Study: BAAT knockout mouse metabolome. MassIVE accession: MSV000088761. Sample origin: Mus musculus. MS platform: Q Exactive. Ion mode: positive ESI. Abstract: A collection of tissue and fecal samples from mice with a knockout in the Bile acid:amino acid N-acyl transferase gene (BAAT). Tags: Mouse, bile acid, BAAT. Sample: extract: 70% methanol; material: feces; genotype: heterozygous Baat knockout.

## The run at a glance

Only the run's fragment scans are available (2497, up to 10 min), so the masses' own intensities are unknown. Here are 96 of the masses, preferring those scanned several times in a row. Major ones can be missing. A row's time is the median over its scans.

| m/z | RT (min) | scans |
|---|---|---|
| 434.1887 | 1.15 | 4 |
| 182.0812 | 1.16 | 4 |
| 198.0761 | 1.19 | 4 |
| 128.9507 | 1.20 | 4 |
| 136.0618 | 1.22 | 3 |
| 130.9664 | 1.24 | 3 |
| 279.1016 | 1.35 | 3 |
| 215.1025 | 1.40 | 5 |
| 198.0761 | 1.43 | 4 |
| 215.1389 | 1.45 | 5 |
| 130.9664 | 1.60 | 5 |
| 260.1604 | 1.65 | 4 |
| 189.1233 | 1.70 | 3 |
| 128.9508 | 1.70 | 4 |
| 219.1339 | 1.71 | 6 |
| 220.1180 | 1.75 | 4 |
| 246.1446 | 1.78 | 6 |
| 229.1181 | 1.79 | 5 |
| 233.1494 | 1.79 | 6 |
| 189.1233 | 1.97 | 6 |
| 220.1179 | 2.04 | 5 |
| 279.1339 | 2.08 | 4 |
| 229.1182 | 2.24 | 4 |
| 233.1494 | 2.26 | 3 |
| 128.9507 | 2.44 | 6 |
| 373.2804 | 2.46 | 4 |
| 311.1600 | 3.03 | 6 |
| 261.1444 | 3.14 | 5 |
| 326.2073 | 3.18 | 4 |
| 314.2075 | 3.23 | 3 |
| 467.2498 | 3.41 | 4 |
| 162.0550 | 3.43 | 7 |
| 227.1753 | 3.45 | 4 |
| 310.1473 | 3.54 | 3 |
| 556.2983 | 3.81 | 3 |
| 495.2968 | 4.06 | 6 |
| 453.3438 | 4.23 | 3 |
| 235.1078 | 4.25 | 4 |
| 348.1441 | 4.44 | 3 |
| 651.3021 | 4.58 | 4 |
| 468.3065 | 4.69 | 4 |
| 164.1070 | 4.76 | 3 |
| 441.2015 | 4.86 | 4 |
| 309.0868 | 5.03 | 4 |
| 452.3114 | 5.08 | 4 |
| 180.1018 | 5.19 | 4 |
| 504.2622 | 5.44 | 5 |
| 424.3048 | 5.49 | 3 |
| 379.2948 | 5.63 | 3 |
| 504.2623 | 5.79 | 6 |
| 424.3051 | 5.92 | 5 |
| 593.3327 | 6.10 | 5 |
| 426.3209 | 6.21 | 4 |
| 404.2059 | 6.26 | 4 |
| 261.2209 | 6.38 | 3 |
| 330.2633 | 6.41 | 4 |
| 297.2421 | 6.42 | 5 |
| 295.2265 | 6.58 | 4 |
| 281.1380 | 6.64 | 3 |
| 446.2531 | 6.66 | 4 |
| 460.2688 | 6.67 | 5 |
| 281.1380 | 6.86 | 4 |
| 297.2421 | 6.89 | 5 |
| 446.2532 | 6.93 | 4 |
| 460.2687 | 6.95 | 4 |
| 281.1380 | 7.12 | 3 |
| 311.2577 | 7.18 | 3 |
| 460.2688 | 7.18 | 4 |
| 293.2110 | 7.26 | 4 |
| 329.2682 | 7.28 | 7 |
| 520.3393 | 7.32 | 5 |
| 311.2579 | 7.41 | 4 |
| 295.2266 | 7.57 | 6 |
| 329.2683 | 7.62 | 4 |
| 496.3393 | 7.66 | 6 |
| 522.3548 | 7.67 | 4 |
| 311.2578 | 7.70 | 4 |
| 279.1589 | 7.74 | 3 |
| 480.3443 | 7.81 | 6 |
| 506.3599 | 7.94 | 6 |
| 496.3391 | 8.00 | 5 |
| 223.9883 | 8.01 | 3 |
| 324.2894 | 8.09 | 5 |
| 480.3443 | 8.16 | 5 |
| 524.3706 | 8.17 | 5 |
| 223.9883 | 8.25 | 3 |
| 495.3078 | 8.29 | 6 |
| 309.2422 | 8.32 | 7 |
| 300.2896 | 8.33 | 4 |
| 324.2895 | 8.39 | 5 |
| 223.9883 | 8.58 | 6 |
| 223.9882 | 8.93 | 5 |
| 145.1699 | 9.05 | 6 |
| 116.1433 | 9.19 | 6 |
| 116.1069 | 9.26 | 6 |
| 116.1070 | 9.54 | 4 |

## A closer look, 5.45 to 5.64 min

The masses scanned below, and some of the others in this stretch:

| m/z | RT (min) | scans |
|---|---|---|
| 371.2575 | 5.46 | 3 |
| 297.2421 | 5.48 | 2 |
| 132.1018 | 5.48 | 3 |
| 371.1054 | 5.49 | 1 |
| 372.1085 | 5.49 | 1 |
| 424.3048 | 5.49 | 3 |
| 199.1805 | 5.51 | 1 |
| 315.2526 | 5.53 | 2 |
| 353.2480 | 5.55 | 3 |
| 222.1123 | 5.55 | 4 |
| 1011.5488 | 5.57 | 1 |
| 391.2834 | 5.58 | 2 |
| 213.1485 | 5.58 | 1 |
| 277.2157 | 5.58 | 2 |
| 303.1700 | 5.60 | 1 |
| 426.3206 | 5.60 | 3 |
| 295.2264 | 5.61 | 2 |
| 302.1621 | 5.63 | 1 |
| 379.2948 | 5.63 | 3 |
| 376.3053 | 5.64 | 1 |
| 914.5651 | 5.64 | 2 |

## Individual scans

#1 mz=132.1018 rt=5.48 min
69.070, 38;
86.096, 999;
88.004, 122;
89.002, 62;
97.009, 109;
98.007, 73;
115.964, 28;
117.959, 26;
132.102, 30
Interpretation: Likely formula C6H13NO2 ([M+H]+, ion C6H14NO2+). Confidence 1.00. Class: Carboxylic acids and derivatives.
Annotated peaks: 86.096 C5H12N+ (loss of CH2O2); 132.102 C6H14NO2+ (precursor)
Candidates for C6H13NO2 [M+H]+, with the chance of each: Leucine, CC(C)CC(N)C(=O)O: 0.13; Isoleucine, CCC(C)C(N)C(=O)O: 0.06; Norleucine, CCCCC(N)C(=O)O: 0.04; something else: 0.77

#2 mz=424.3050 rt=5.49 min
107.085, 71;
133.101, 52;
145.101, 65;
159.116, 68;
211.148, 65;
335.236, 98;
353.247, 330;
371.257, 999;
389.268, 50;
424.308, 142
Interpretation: Level 2: 3-Dehydrocholic acid | C24H38O5 | [M+NH4]+ | CC(CCC(=O)O)C1CCC2C3C(O)CC4CC(=O)CCC4(C)C3CC(O)C12C.
Annotated peaks: 107.085 C8H11+; 133.101 C10H13+; 145.101 C11H13+; 159.116 C12H15+; 211.148 C16H19+; 335.236 C24H31O+; 353.247 C24H33O2+; 371.257 C24H35O3+ (loss of 2 H2O + NH3); 424.308 C24H42NO5+ (precursor)

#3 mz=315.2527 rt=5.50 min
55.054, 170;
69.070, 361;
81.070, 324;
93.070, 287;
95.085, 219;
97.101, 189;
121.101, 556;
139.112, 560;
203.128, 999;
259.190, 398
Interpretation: [M+H]+ of C18H34O4: Dibutyl sebacate, CCCCOC(=O)CCCCCCCCC(=O)OCCCC. Confidence 0.90. Class: Fatty Acyls.
Annotated peaks: 55.054 C4H7+; 69.070 C5H9+; 81.070 C6H9+; 93.070 C7H9+; 95.085 C7H11+; 97.101 C7H13+; 121.101 C9H13+; 139.112 C9H15O+; 203.128 C10H19O4+; 259.190 C14H27O4+ (loss of C4H8)
Candidates for C18H34O4 [M+H]+, with the chance of each: Dibutyl sebacate, CCCCOC(=O)CCCCCCCCC(=O)OCCCC: 0.90; something else: 0.10

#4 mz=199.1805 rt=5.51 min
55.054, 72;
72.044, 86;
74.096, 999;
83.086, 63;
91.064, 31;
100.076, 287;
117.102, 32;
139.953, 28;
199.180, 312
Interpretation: Likely formula C11H22N2O ([M+H]+, ion C11H23N2O+). Confidence 0.96. Class: Organic carbonic acids and derivatives.
Annotated peaks: 55.054 C4H7+; 72.044 C3H6NO+; 74.096 C4H12N+; 83.086 C6H11+; 100.076 C5H10NO+ (loss of C6H13N); 199.180 C11H23N2O+ (precursor)
Candidates for C11H22N2O [M+H]+, with the chance of each: 3-cyclohexyl-1,1-diethylurea, CCN(CC)C(=O)NC1CCCCC1: 0.20; something else: 0.80

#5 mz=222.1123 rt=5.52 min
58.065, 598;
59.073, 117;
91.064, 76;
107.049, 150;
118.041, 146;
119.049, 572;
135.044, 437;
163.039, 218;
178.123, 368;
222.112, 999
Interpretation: The ion is C12H16NO3+. Confidence 1.00.
Annotated peaks: 58.065 C3H8N+; 107.049 C7H7O+; 118.041 C8H6O+•; 119.049 C8H7O+; 135.044 C8H7O2+ (loss of C4H9NO); 163.039 C9H7O3+ (loss of C3H9N); 178.123 C11H16NO+ (loss of CO2); 222.112 C12H16NO3+ (precursor)

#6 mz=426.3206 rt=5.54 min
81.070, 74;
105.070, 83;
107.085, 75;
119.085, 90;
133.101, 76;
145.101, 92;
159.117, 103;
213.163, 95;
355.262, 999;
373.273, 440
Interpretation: [M+NH4]+ of cholic acid (C24H40O5); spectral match. CC(CCC(=O)O)C1CCC2C3C(O)CC4CC(O)CCC4(C)C3CC(O)C12C. (Lipids and lipid-like molecules > Steroids and steroid derivatives).
Annotated peaks: 81.070 C6H9+; 105.070 C8H9+; 107.085 C8H11+; 119.085 C9H11+; 133.101 C10H13+; 145.101 C11H13+; 159.117 C12H15+; 213.163 C16H21+; 355.262 C24H35O2+; 373.273 C24H37O3+ (loss of 2 H2O + NH3)

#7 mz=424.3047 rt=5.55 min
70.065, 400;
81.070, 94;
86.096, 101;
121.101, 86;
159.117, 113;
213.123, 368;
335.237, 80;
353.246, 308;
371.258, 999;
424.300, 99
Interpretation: The ion is C24H42NO5+. Confidence 0.98.
Annotated peaks: 81.070 C6H9+; 121.101 C9H13+; 159.117 C12H15+; 335.237 C24H31O+; 353.246 C24H33O2+; 371.258 C24H35O3+ (loss of 2 H2O + NH3)

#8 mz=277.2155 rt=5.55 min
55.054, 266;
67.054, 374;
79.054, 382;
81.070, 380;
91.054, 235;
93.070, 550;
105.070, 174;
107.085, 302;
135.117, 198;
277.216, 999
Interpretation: The ion is C18H29O2+. Confidence 1.00.
Annotated peaks: 55.054 C4H7+; 67.054 C5H7+; 79.054 C6H7+; 81.070 C6H9+; 91.054 C7H7+; 93.070 C7H9+; 105.070 C8H9+; 107.085 C8H11+; 135.117 C10H15+; 277.216 C18H29O2+ (precursor)

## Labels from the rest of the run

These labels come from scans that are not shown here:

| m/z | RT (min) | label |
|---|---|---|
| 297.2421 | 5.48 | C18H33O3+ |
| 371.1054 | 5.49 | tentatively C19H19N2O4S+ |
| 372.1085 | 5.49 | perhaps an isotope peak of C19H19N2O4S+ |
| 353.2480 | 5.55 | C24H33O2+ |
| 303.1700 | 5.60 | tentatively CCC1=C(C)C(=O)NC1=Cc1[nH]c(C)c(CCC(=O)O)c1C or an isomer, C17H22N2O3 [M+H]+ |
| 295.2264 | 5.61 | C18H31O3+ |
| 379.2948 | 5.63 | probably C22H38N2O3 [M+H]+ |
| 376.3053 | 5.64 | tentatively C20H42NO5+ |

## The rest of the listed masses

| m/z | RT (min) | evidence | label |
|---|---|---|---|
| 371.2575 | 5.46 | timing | probably [M+H-2H2O]+ of the molecule that gives 424.3048 (putatively 3-Dehydrocholic acid) |
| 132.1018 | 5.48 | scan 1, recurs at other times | probably C6H13NO2 [M+H]+ (perhaps background, or a peak's tail) |
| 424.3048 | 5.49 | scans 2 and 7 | putatively 3-Dehydrocholic acid, C24H38O5 [M+NH4]+ |
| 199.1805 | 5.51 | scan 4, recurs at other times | probably C11H22N2O [M+H]+ (perhaps background, or a peak's tail) |
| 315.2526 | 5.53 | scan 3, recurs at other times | Dibutyl sebacate, C18H34O4 [M+H]+, usually a lab contaminant (perhaps background, or a peak's tail) |
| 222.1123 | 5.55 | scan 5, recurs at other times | C12H16NO3+ (perhaps background, or a peak's tail) |
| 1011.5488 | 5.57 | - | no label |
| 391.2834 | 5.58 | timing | probably [M+H-H2O]+ of the molecule that gives 426.3206 (putatively cholic acid) |
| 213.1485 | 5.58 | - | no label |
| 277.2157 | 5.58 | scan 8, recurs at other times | C18H29O2+ (perhaps background, or a peak's tail) |
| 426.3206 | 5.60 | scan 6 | putatively cholic acid, C24H40O5 [M+NH4]+ |
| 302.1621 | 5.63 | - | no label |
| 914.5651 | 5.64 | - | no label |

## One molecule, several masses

- At 5.49 min, 2 masses probably come from one molecule, putatively 3-Dehydrocholic acid (C24H38O5): 424.3048 [M+NH4]+ and 371.2575 [M+H-2H2O]+.
- At 5.60 min, 2 masses probably come from one molecule, putatively cholic acid (C24H40O5): 426.3206 [M+NH4]+ and 391.2834 [M+H-H2O]+.